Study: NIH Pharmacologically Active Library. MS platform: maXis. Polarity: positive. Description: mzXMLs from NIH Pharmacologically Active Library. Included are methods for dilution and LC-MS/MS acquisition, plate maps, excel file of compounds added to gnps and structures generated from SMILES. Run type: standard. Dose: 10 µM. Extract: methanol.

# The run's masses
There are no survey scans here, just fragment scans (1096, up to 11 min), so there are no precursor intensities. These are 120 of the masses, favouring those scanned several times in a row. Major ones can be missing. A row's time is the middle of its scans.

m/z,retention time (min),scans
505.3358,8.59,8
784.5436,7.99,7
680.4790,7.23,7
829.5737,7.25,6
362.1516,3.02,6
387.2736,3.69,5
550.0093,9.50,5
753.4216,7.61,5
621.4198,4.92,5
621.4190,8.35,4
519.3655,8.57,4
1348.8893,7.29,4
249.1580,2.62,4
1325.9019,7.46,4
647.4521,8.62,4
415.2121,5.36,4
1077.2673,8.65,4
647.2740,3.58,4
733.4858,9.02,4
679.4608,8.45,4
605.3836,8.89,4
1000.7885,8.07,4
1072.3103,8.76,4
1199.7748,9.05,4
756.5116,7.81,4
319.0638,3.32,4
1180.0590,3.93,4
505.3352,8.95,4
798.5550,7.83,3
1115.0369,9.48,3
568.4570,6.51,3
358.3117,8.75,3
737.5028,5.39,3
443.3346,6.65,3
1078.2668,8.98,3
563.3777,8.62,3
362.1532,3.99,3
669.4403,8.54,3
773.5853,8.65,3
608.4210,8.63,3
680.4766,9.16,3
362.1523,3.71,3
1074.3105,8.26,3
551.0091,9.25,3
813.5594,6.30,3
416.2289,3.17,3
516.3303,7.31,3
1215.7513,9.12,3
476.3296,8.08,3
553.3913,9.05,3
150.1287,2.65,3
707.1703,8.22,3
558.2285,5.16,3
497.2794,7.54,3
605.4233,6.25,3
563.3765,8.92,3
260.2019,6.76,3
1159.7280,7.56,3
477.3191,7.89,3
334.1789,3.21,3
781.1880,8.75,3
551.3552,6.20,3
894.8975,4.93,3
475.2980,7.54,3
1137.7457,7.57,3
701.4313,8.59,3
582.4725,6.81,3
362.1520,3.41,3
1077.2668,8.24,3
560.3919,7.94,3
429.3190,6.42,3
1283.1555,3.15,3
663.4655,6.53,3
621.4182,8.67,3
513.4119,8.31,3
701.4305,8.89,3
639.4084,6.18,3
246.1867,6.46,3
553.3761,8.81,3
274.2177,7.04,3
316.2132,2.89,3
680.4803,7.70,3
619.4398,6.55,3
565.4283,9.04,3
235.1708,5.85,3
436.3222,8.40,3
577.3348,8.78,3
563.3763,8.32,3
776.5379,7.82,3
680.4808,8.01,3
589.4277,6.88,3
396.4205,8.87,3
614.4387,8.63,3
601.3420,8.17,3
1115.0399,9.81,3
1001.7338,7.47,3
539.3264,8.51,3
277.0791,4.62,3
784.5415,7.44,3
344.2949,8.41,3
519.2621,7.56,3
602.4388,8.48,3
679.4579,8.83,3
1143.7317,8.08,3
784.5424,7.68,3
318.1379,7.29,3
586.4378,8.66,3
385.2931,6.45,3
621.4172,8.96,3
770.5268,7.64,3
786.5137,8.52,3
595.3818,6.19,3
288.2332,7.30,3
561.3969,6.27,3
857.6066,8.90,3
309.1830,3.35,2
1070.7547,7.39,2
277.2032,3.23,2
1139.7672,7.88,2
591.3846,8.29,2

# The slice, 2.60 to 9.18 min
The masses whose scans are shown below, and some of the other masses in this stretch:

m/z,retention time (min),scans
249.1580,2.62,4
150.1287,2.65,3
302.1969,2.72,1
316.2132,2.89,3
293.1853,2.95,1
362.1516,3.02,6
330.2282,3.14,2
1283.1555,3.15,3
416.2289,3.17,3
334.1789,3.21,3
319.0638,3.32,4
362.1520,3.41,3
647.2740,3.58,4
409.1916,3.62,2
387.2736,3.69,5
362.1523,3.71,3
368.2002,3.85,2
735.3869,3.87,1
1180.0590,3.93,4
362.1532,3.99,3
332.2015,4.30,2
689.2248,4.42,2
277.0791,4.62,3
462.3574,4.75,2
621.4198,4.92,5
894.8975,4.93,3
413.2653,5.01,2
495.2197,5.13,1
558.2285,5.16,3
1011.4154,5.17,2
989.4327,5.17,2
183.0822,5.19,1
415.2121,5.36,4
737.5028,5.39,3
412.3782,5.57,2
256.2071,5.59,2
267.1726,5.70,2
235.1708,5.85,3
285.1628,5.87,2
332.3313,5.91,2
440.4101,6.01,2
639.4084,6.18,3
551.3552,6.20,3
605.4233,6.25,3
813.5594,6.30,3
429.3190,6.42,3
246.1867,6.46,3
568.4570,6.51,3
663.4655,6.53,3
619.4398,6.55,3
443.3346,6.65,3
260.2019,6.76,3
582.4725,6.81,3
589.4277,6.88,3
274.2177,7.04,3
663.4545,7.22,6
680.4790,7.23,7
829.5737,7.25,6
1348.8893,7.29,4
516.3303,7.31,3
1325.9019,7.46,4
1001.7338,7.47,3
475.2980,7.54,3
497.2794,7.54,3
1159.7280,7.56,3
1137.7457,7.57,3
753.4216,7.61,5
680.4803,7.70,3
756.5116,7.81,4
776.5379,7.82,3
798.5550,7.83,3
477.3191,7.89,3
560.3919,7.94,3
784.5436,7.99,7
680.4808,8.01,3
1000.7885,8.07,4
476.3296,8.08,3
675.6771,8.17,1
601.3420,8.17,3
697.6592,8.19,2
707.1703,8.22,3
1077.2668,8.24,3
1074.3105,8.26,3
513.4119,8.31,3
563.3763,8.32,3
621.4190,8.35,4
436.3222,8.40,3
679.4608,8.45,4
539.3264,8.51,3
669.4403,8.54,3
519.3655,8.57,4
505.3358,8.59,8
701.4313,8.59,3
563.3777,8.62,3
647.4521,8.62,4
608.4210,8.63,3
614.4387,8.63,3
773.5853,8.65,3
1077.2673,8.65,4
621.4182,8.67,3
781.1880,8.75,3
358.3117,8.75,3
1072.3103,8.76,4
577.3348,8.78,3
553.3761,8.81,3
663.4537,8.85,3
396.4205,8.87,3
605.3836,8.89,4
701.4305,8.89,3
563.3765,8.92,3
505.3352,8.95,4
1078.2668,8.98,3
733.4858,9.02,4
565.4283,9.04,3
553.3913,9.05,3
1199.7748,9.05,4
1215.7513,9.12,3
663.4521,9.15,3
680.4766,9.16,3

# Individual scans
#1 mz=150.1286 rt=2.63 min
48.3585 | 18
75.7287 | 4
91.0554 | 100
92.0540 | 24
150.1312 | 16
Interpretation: Ion formula C10H16N+; adduct and structure open. This scan alone may not settle the call.
Fragment ions:
- m/z 91.0554 C7H7+

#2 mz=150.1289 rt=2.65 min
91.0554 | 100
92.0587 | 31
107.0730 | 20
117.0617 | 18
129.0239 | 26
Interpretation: Ion formula C10H16N+; adduct and structure open.
Fragment ions:
- m/z 91.0554 C7H7+

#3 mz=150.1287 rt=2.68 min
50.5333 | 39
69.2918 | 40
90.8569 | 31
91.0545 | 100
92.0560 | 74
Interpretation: Ion formula C10H16N+; adduct and structure open. This scan alone may not settle the call. Some main peaks are unassigned, so the spectrum may be mixed.

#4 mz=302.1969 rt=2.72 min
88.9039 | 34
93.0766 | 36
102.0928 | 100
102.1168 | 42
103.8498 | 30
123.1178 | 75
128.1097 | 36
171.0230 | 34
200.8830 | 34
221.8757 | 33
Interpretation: Ion formula C15H28NO5+; adduct and structure open. This scan alone may not settle the call. Some main peaks are unassigned, so the spectrum may be mixed.

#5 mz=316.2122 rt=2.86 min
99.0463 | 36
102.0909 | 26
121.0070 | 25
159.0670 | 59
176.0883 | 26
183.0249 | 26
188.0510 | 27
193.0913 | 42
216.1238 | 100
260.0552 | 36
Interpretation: Ion C16H30NO5+, likely [M+H]+ of C16H29NO5; structure open. Some main peaks are unassigned, so the spectrum may be mixed.

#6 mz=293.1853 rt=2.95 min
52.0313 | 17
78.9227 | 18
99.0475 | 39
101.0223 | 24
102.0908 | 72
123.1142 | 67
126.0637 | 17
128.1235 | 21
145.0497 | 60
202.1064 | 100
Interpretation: Best ion formula, uncertain: C16H25N2O3+. This scan alone may not settle the call. Some main peaks are unassigned, so the spectrum may be mixed.

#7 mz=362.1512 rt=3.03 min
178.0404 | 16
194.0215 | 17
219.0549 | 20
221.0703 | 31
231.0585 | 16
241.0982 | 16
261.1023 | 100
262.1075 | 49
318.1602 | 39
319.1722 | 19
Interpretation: [M+H]+ of C18H20FN3O4, probably Levofloxacin, CC1COc2c(N3CCN(C)CC3)c(F)cc3c(=O)c(C(=O)O)cn1c23. Likely class: Quinolines and derivatives.
Fragment ions:
- m/z 318.1602 C17H21FN3O2+
- m/z 231.0585 C17H8F+
- m/z 221.0703 C11H10FN2O2+
- m/z 219.0549 C11H8FN2O2+
Structure candidates for C18H20FN3O4 [M+H]+, most likely first:
- Levofloxacin, CC1COc2c(N3CCN(C)CC3)c(F)cc3c(=O)c(C(=O)O)cn1c23: 0.78
- CC1C(F)Oc2c(N3CCN(C)CC3)ccc3c(=O)c(C(=O)O)cn1c23: 0.04
- CC1COc2c(F)c(N3CCN(C)CC3)cc3c(=O)c(C(=O)O)cn1c23: 0.03
- CC1CN(c2c(F)cc3c(=O)c(C(=O)O)cn4c3c2OCC4C)CCN1: 0.03
- COc1c(N2CCNCC2)c(F)cc2c(=O)c(C(=O)O)cn(C3CC3)c12: 0.03
- something else: 0.09

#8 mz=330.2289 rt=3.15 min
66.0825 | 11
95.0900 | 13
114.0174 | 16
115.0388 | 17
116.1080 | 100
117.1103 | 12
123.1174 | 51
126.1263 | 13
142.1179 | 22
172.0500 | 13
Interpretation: Ion C17H32NO5+, likely [M+H]+ of C17H31NO5; structure open. This scan alone may not settle the call.
Fragment ions:
- m/z 126.1263 C8H16N+
- m/z 123.1174 C9H15+
- m/z 116.1080 C6H14NO+
- m/z 115.0388 C5H7O3+
- m/z 114.0174 C4H4NO3+

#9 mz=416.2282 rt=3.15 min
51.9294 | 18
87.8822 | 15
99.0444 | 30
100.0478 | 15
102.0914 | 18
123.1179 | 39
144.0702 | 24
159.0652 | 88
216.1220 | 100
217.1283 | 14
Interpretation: Ion C20H34NO8+, likely [M+H]+ of C20H33NO8; structure open. This scan alone may not settle the call.
Fragment ions:
- m/z 216.1220 C10H18NO4+
- m/z 159.0652 C7H11O4+
- m/z 123.1179 C9H15+
- m/z 102.0914 C5H12NO+
- m/z 99.0444 C5H7O2+
Structure candidates for C20H33NO8 [M+H]+, most likely first:
- COC(=O)CCC(=O)OCCN1C(C)(C)CC(OC(=O)CCC(=O)O)CC1(C)C (in silico): 0.14
- something else: 0.86

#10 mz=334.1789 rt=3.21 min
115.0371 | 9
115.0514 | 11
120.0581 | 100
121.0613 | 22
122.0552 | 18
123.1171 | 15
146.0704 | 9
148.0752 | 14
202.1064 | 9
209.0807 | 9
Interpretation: Ion C20H25NNaO2+, likely [M+Na]+ of C20H25NO2; structure open. This ion alone may not settle the call.
Fragment ions:
- m/z 148.0752 C9H10NO+
- m/z 123.1171 C9H15+

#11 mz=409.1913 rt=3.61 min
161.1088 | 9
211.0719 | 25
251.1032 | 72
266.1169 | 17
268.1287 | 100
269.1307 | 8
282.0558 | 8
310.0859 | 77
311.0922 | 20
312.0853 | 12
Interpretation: Best ion formula, uncertain: C25H26N2NaO2+. This ion alone may not settle the call.
Fragment ions:
- m/z 310.0859 C19H13NNaO2+
- m/z 268.1287 C15H19NNaO2+
- m/z 211.0719 C12H12NaO2+
- m/z 161.1088 C10H13N2+

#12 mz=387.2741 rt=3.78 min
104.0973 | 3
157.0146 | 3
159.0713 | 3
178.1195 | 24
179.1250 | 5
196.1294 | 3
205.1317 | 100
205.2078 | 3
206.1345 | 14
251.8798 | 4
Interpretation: Ion formula C20H36N4NaO2+; adduct and structure open.
Fragment ions:
- m/z 178.1195 C9H17NNaO+

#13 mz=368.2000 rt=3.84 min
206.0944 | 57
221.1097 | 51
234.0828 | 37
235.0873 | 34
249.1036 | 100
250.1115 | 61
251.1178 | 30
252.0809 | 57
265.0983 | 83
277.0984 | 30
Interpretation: Ion formula C21H26N3O3+; adduct and structure open. This scan alone may not settle the call.
Fragment ions:
- m/z 265.0983 C16H13N2O2+
- m/z 249.1036 C16H13N2O+
- m/z 235.0873 C15H11N2O+
- m/z 206.0944 C15H12N+

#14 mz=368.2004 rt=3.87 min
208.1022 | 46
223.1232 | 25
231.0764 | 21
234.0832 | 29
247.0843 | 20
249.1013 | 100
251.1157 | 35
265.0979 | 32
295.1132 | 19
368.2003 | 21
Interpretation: Ion formula C21H26N3O3+; adduct and structure open.
Fragment ions:
- m/z 265.0979 C16H13N2O2+
- m/z 251.1157 C16H15N2O+
- m/z 249.1013 C16H13N2O+
- m/z 231.0764 C12H11N2O3+
- m/z 223.1232 C15H15N2+

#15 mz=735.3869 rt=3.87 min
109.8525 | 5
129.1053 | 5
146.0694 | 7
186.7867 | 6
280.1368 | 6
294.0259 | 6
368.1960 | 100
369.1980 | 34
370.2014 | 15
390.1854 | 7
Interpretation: Ion C42H51N6O6+, likely [2M+H]+ of C21H25N3O3; structure open. This ion alone may not settle the call.
Fragment ions:
- m/z 146.0694 C8H8N3+

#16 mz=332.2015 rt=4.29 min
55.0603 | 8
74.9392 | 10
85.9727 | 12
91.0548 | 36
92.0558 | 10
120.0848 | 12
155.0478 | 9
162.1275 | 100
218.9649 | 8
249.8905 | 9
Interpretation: [M+H]+ of C23H25NO, probably CC(C)N(CCC(=O)c1ccc2ccccc2c1)Cc1ccccc1.
Fragment ions:
- m/z 162.1275 C11H16N+
- m/z 155.0478 C11H7O+
- m/z 91.0548 C7H7+ benzyl/tropylium
Structure candidates for C23H25NO [M+H]+, most likely first:
- CC(C)N(CCC(=O)c1ccc2ccccc2c1)Cc1ccccc1: 0.71
- 3-[benzyl(propan-2-yl)amino]-1-naphthalen-1-ylpropan-1-one, CC(C)N(CCC(=O)c1cccc2ccccc12)Cc1ccccc1: 0.07
- something else: 0.22

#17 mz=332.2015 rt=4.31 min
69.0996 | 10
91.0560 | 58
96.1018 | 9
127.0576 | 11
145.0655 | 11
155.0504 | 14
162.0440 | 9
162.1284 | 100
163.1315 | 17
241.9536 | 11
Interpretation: [M+H]+ of C23H25NO, probably CC(C)N(CCC(=O)c1ccc2ccccc2c1)Cc1ccccc1.
Fragment ions:
- m/z 162.1284 C11H16N+
- m/z 155.0504 C11H7O+
- m/z 145.0655 C10H9O+
Structure candidates for C23H25NO [M+H]+, most likely first:
- CC(C)N(CCC(=O)c1ccc2ccccc2c1)Cc1ccccc1: 0.84
- something else: 0.16

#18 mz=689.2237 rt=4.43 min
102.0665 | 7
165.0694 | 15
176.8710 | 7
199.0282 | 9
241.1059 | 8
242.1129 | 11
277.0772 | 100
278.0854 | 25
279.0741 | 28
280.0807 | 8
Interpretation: [2M+H]+ of C22H17ClN2, probably clotrimazole, Clc1ccccc1C(c1ccccc1)(c1ccccc1)n1ccnc1. This ion alone may not settle the call.
Fragment ions:
- m/z 165.0694 C13H9+

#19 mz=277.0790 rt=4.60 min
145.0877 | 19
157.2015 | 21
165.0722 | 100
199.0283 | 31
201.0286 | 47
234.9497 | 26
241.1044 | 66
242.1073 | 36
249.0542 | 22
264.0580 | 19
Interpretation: Best ion formula, uncertain: C11H12F3N2O3+. Some main peaks are unassigned, so the spectrum may be mixed.

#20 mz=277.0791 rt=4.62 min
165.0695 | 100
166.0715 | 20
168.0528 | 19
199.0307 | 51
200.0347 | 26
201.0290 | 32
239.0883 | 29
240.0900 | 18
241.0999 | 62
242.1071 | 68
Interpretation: Best ion formula, uncertain: C19H14Cl+. Some main peaks are unassigned, so the spectrum may be mixed.

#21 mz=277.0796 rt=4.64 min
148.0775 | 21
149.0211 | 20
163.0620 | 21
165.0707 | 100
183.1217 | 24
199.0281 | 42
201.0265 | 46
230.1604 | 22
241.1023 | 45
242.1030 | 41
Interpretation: Best ion formula, uncertain: C19H14Cl+. Some main peaks are unassigned, so the spectrum may be mixed.

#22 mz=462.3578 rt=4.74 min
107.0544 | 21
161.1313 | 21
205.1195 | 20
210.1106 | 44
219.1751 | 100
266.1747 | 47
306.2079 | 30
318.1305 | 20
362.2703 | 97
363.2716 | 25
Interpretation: Best ion formula, uncertain: C28H48NO4+. This scan alone may not settle the call.
Fragment ions:
- m/z 362.2703 C22H36NO3+
- m/z 306.2079 C18H28NO3+
- m/z 266.1747 C15H24NO3+
- m/z 219.1751 C15H23O+
- m/z 210.1106 C11H16NO3+
- m/z 205.1195 C13H17O2+
- m/z 161.1313 C12H17+

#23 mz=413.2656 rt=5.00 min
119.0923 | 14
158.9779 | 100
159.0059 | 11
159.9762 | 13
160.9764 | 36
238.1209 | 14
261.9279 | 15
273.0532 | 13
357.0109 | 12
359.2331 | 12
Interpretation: Best ion formula, uncertain: C24H38NaO4+. This ion alone may not settle the call. Some main peaks are unassigned, so the spectrum may be mixed.

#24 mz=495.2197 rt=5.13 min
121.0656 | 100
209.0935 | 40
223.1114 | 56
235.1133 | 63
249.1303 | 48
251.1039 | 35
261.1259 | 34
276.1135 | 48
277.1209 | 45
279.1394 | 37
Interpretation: [M+H]+ of C26H32F2O7, probably fluocinonide, CC(=O)OCC(=O)C12OC(C)(C)OC1CC1C3CC(F)C4=CC(=O)C=CC4(C)C3(F)C(O)CC12C.
Fragment ions:
- m/z 251.1039 C17H15O2+
- m/z 209.0935 C15H13O+
Structure candidates for C26H32F2O7 [M+H]+, most likely first:
- fluocinonide, CC(=O)OCC(=O)C12OC(C)(C)OC1CC1C3CC(F)C4=CC(=O)C=CC4(C)C3(F)C(O)CC12C: 0.74
- CCCC1OC2CC3C4CC(F)C5=CC(=O)C=CC5(C)C4(F)C(O)CC3(C)C2(C(=O)COC=O)O1: 0.06
- something else: 0.20

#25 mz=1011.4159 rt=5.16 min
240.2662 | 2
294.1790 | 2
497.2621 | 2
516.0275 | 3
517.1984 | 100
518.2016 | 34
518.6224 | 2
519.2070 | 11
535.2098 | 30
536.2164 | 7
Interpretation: Comes out with scan 24, and together they fit one molecule, C26H32F2O7, as [M+H]+ there and [2M+Na]+ here. [2M+Na]+ of C26H32F2O7; best candidate, uncertain: fluocinonide, CC(=O)OCC(=O)C12OC(C)(C)OC1CC1C3CC(F)C4=CC(=O)C=CC4(C)C3(F)C(O)CC12C. This ion alone may not settle the call.

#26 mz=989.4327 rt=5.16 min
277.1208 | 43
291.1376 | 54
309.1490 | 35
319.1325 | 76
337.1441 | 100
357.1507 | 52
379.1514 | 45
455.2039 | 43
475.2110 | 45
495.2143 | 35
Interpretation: Elutes with scan 24, and the two masses fit one molecule, C26H32F2O7, as [M+H]+ there and [2M+H]+ here. Tentatively fluocinonide, CC(=O)OCC(=O)C12OC(C)(C)OC1CC1C3CC(F)C4=CC(=O)C=CC4(C)C3(F)C(O)CC12C or a related isomer (C26H32F2O7, [2M+H]+). This ion alone may not settle the call.

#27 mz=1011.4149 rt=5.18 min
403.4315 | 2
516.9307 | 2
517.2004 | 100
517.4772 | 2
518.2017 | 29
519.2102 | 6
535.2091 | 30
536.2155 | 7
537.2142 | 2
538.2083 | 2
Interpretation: Elutes with scan 24, and the two masses fit one molecule, C26H32F2O7, as [M+H]+ there and [2M+Na]+ here. [2M+Na]+ of C26H32F2O7; best candidate, uncertain: fluocinonide, CC(=O)OCC(=O)C12OC(C)(C)OC1CC1C3CC(F)C4=CC(=O)C=CC4(C)C3(F)C(O)CC12C. This ion alone may not settle the call.

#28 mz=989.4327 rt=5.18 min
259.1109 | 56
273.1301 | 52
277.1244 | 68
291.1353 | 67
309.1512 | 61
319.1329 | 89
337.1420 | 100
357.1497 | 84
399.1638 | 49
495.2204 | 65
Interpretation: Comes out with scan 24, and together they fit one molecule, C26H32F2O7, as [M+H]+ there and [2M+H]+ here. Tentatively fluocinonide, CC(=O)OCC(=O)C12OC(C)(C)OC1CC1C3CC(F)C4=CC(=O)C=CC4(C)C3(F)C(O)CC12C or a related isomer (C26H32F2O7, [2M+H]+). This ion alone may not settle the call.

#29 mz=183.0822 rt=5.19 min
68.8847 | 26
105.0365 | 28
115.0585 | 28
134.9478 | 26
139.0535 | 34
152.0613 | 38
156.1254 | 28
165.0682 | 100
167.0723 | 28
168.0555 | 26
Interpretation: Best ion formula, uncertain: C13H11O+. Some main peaks are unassigned, so the spectrum may be mixed.

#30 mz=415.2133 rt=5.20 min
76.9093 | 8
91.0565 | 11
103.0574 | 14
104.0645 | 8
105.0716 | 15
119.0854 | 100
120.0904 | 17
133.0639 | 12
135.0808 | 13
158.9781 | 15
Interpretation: Best ion formula, uncertain: C24H31O6+.
Fragment ions:
- m/z 135.0808 C9H11O+
- m/z 133.0639 C9H9O+
- m/z 119.0854 C9H11+

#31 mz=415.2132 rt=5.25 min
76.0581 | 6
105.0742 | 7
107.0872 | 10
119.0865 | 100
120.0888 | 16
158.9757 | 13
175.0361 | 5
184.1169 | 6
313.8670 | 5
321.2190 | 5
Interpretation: Best ion formula, uncertain: C24H31O6+.
Fragment ions:
- m/z 119.0865 C9H11+

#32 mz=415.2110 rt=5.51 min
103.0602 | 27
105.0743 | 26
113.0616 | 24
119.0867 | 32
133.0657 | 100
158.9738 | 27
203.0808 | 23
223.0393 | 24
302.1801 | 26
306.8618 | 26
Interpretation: Best ion formula, uncertain: C24H31O6+. Some main peaks are unassigned, so the spectrum may be mixed.

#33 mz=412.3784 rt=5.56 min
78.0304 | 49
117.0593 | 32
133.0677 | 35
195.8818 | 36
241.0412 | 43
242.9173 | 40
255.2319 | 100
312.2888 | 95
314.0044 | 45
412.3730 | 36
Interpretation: Best ion formula, uncertain: C25H50NO3+. Some main peaks are unassigned, so the spectrum may be mixed.

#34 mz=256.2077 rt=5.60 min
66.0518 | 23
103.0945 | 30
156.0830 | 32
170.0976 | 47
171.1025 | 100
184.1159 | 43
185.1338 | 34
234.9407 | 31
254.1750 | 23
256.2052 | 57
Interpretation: Best ion formula, uncertain: C18H26N+. This scan alone may not settle the call. Some main peaks are unassigned, so the spectrum may be mixed.

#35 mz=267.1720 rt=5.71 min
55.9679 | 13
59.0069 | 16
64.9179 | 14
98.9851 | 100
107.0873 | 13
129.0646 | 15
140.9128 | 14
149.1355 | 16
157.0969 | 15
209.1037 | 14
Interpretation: Best ion formula, uncertain: C12H28O4P+. Some main peaks are unassigned, so the spectrum may be mixed.

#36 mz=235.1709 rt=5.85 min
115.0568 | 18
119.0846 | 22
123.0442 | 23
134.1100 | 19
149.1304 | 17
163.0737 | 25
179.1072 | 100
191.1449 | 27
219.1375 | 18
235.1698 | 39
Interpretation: Best ion formula, uncertain: C15H23O2+.
Fragment ions:
- m/z 235.1698 C15H23O2+ precursor
- m/z 219.1375 C14H19O2+
- m/z 179.1072 C11H15O2+
- m/z 163.0737 C10H11O2+
- m/z 149.1304 C11H17+
- m/z 123.0442 C7H7O2+
- m/z 119.0846 C9H11+

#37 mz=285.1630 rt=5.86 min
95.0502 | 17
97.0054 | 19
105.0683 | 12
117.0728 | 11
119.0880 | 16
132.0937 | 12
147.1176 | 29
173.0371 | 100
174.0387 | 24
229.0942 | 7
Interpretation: Ion C15H26O3P+, likely [M+H]+ of C15H25O3P; structure open. Likely class: Benzene and substituted derivatives. This scan alone may not settle the call.
Fragment ions:
- m/z 173.0371 C7H10O3P+
- m/z 147.1176 C11H15+
- m/z 105.0683 C8H9+
- m/z 97.0054 CH6O3P+

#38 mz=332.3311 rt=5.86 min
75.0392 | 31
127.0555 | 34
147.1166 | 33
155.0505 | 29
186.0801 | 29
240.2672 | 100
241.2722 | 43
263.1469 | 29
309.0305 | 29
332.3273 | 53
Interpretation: Tentatively Benzyl-dimethyl-tetradecylammonium, CCCCCCCCCCCCCC[N+](C)(C)Cc1ccccc1 or a related isomer (C23H42N, [M]+). Some main peaks are unassigned, so the spectrum may be mixed.

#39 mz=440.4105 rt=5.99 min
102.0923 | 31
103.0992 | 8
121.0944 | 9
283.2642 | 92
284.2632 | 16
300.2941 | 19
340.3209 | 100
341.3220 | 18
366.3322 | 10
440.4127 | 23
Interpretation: Ion C27H54NO3+, likely [M+H]+ of C27H53NO3; structure open.
Fragment ions:
- m/z 440.4127 C27H54NO3+ precursor
- m/z 366.3322 C23H44NO2+
- m/z 340.3209 C21H42NO2+
- m/z 283.2642 C18H35O2+
- m/z 102.0923 C5H12NO+
Structure candidates for C27H53NO3 [M+H]+, most likely first:
- CCCCCCCCCCCCCCCC(=O)OCCN1C(C)(C)CC(O)CC1(C)C (in silico): 0.21
- something else: 0.79

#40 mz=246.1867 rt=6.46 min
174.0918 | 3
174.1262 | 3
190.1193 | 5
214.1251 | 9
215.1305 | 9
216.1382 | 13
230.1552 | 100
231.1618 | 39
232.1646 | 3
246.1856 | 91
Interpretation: Ion C16H24NO+, likely [M+H]+ of C16H23NO; structure open.
Fragment ions:
- m/z 246.1856 C16H24NO+ precursor
- m/z 230.1552 C15H20NO+
- m/z 216.1382 C14H18NO+
Structure candidates for C16H23NO [M+H]+, most likely first:
- 5,7-ditert-butyl-2-methyl-1,3-benzoxazole, Cc1nc2cc(C(C)(C)C)cc(C(C)(C)C)c2o1: 0.33
- 6,8-ditert-butyl-2H-pyrano[2,3-c]pyridine, CC(C)(C)c1cc2c(c(C(C)(C)C)n1)OCC=C2: 0.04
- something else: 0.63

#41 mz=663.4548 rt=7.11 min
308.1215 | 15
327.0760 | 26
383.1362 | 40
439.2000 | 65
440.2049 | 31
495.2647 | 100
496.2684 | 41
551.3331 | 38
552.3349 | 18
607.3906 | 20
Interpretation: Ion formula C42H64O4P+; adduct and structure open.
Fragment ions:
- m/z 607.3906 C38H56O4P+
- m/z 551.3331 C34H48O4P+
- m/z 495.2647 C30H40O4P+
- m/z 439.2000 C26H32O4P+
- m/z 383.1362 C22H24O4P+
Structure candidates for C42H63O4P [M+H]+, most likely first:
- Tris(2,4-di-tert-butylphenyl)phosphate, CC(C)(C)c1ccc(OP(=O)(Oc2ccc(C(C)(C)C)cc2C(C)(C)C)Oc2ccc(C(C)(C)C)cc2C(C)(C)C)c(C(C)(C)C)c1: 0.22
- something else: 0.78

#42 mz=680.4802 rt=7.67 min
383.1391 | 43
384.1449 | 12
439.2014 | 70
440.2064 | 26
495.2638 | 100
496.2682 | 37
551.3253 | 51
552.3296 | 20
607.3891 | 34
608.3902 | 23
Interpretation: Ion formula C42H67NO4P+; adduct and structure open.
Fragment ions:
- m/z 608.3902 C37H55NO4P+
- m/z 607.3891 C38H56O4P+
- m/z 551.3253 C34H48O4P+
- m/z 495.2638 C30H40O4P+
- m/z 439.2014 C26H32O4P+
- m/z 383.1391 C22H24O4P+

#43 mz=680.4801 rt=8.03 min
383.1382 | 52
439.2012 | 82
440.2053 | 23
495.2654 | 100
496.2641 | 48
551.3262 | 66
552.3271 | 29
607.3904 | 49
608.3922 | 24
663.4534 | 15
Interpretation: Ion formula C42H67NO4P+; adduct and structure open.
Fragment ions:
- m/z 663.4534 C42H64O4P+
- m/z 607.3904 C38H56O4P+
- m/z 551.3262 C34H48O4P+
- m/z 496.2641 C29H39NO4P+
- m/z 495.2654 C30H40O4P+
- m/z 439.2012 C26H32O4P+
- m/z 383.1382 C22H24O4P+

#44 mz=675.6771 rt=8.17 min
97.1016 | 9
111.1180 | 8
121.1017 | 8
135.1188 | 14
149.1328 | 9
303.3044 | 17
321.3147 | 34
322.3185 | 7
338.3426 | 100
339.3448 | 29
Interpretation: Ion formula C44H87N2O2+; adduct and structure open.
Fragment ions:
- m/z 338.3426 C22H44NO+
- m/z 321.3147 C22H41O+
- m/z 303.3044 C22H39+
- m/z 149.1328 C11H17+
- m/z 121.1017 C9H13+
- m/z 111.1180 C8H15+
- m/z 97.1016 C7H13+

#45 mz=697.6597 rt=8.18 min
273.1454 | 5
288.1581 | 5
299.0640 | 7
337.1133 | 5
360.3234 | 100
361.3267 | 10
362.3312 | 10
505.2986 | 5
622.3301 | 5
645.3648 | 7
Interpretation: Ion formula C44H86N2NaO2+; adduct and structure open. This ion alone may not settle the call.

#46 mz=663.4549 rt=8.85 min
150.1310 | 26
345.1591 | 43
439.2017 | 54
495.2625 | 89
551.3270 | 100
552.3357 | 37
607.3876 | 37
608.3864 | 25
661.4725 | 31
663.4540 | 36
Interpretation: Ion formula C42H64O4P+; adduct and structure open.
Fragment ions:
- m/z 663.4540 C42H64O4P+ precursor
- m/z 607.3876 C38H56O4P+
- m/z 551.3270 C34H48O4P+
- m/z 495.2625 C30H40O4P+
- m/z 439.2017 C26H32O4P+
Structure candidates for C42H63O4P [M+H]+, most likely first:
- Tris(2,4-di-tert-butylphenyl)phosphate, CC(C)(C)c1ccc(OP(=O)(Oc2ccc(C(C)(C)C)cc2C(C)(C)C)Oc2ccc(C(C)(C)C)cc2C(C)(C)C)c(C(C)(C)C)c1: 0.43
- tris(2,6-ditert-butylphenyl) phosphate, CC(C)(C)c1cccc(C(C)(C)C)c1OP(=O)(Oc1c(C(C)(C)C)cccc1C(C)(C)C)Oc1c(C(C)(C)C)cccc1C(C)(C)C: 0.06
- tris(2,5-ditert-butylphenyl) phosphate, CC(C)(C)c1ccc(C(C)(C)C)c(OP(=O)(Oc2cc(C(C)(C)C)ccc2C(C)(C)C)Oc2cc(C(C)(C)C)ccc2C(C)(C)C)c1: 0.04
- something else: 0.47

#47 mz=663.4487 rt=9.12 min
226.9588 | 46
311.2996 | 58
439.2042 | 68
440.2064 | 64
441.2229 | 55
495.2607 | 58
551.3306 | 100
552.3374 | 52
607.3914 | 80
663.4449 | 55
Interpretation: Tentatively Tris(2,4-di-tert-butylphenyl)phosphate, CC(C)(C)c1ccc(OP(=O)(Oc2ccc(C(C)(C)C)cc2C(C)(C)C)Oc2ccc(C(C)(C)C)cc2C(C)(C)C)c(C(C)(C)C)c1 or a related isomer (C42H63O4P, [M+H]+).

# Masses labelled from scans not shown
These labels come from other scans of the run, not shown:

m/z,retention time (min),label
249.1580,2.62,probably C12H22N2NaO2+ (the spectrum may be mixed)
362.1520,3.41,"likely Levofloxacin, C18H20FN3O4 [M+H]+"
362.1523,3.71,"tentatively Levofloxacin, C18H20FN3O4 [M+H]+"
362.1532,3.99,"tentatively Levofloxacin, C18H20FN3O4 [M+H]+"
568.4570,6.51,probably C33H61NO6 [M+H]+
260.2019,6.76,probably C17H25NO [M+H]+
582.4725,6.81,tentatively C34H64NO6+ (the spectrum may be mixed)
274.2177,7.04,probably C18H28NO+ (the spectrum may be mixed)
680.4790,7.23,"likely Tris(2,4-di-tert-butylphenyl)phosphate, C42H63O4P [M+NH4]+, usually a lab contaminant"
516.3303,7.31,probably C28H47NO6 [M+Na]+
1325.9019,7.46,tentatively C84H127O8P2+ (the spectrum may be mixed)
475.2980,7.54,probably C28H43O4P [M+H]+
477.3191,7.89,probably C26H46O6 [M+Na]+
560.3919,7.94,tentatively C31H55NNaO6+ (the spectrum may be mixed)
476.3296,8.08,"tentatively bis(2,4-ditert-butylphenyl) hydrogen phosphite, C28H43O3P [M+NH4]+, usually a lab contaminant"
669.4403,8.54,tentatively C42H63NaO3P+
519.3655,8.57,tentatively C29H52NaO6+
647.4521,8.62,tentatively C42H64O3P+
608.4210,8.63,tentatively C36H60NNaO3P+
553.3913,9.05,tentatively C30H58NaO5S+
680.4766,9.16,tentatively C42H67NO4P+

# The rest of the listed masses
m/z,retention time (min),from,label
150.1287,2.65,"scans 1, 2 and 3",probably C10H16N+
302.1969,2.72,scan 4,probably C15H28NO5+ (the spectrum may be mixed)
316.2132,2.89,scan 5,probably C16H29NO5 [M+H]+ (the spectrum may be mixed)
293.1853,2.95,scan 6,tentatively C16H25N2O3+ (the spectrum may be mixed)
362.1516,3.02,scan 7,"likely Levofloxacin, C18H20FN3O4 [M+H]+"
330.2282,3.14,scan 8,probably C17H31NO5 [M+H]+
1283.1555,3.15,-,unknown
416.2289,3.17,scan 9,probably C20H33NO8 [M+H]+
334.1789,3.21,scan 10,probably C20H25NO2 [M+Na]+
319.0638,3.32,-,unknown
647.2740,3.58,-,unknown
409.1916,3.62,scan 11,tentatively C25H26N2NaO2+
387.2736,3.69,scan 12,C20H36N4NaO2+
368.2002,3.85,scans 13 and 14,probably C21H26N3O3+
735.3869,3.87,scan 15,probably C21H25N3O3 [2M+H]+
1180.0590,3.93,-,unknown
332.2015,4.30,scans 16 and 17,"likely CC(C)N(CCC(=O)c1ccc2ccccc2c1)Cc1ccccc1, C23H25NO [M+H]+"
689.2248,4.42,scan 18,"likely clotrimazole, C22H17ClN2 [2M+H]+"
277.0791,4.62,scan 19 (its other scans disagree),tentatively C11H12F3N2O3+ (the spectrum may be mixed)
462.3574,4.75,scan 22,tentatively C28H48NO4+
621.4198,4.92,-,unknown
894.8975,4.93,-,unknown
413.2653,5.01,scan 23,tentatively C24H38NaO4+ (the spectrum may be mixed)
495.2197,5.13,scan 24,"likely fluocinonide, C26H32F2O7 [M+H]+"
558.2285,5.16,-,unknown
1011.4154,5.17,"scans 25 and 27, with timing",probably [2M+Na]+ of the molecule that gives 495.2197 (likely fluocinonide)
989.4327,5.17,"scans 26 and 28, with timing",probably [2M+H]+ of the molecule that gives 495.2197 (likely fluocinonide)
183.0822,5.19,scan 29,tentatively C13H11O+ (the spectrum may be mixed)
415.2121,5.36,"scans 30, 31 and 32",tentatively C24H31O6+
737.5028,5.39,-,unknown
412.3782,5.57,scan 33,tentatively C25H50NO3+ (the spectrum may be mixed)
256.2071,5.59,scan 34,tentatively C18H26N+ (the spectrum may be mixed)
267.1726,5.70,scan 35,tentatively C12H28O4P+ (the spectrum may be mixed)
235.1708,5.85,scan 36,tentatively C15H23O2+
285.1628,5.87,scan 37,probably C15H25O3P [M+H]+
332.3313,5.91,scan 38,"tentatively Benzyl-dimethyl-tetradecylammonium or an isomer, C23H42N [M]+ (the spectrum may be mixed), usually a lab contaminant"
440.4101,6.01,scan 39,probably C27H53NO3 [M+H]+
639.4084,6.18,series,"probably a PEG-type polymer or detergent, one of a series with steps of C2H4O"
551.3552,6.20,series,"probably a PEG-type polymer or detergent, one of a series with steps of C2H4O"
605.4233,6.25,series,"probably a PEG-type polymer or detergent, one of a series with steps of C2H4O"
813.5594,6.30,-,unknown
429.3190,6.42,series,"probably a PEG-type polymer or detergent, one of a series with steps of C2H4O"
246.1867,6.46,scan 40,probably C16H23NO [M+H]+
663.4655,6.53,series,"probably a PEG-type polymer or detergent, one of a series with steps of C2H4O"
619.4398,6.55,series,"probably a PEG-type polymer or detergent, one of a series with steps of C2H4O"
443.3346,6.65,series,"probably a PEG-type polymer or detergent, one of a series with steps of C2H4O"
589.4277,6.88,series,"probably a PEG-type polymer or detergent, one of a series with steps of C2H4O"
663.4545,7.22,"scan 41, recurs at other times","C42H64O4P+ (perhaps background, or a peak's tail)"
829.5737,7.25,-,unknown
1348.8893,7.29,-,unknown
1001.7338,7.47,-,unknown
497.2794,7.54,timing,probably [M+Na]+ of the molecule that gives 475.2980 (C28H43O4P)
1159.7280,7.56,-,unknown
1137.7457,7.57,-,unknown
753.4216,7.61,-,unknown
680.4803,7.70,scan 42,C42H67NO4P+
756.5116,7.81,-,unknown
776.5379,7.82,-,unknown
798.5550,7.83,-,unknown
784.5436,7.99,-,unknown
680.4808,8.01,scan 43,C42H67NO4P+
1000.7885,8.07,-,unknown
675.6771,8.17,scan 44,C44H87N2O2+
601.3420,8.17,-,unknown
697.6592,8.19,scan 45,probably C44H86N2NaO2+
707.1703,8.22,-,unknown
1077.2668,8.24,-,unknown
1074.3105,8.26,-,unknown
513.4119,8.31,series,"probably a PEG-type polymer or detergent, one of a series with steps of C2H4O"
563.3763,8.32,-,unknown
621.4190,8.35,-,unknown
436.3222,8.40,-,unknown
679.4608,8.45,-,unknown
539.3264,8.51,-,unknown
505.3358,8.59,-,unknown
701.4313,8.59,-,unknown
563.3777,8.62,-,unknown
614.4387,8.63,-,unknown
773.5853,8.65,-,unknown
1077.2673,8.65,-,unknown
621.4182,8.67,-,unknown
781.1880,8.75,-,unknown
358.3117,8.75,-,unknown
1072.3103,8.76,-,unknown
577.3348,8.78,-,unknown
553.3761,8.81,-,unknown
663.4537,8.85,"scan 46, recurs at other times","C42H64O4P+ (perhaps background, or a peak's tail)"
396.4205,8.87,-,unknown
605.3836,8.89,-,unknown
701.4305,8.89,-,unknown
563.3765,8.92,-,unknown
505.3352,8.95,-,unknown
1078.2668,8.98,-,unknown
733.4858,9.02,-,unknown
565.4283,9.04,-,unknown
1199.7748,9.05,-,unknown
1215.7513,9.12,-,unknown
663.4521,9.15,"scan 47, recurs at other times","tentatively Tris(2,4-di-tert-butylphenyl)phosphate or an isomer, C42H63O4P [M+H]+, usually a lab contaminant (perhaps background, or a peak's tail)"

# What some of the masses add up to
- At 5.13 min, 3 masses probably come from one molecule, likely fluocinonide (C26H32F2O7): 495.2197 [M+H]+, 989.4327 [2M+H]+ and 1011.4154 [2M+Na]+.
- At 7.54 min, 2 masses probably come from one molecule, C28H43O4P: 475.2980 [M+H]+ and 497.2794 [M+Na]+.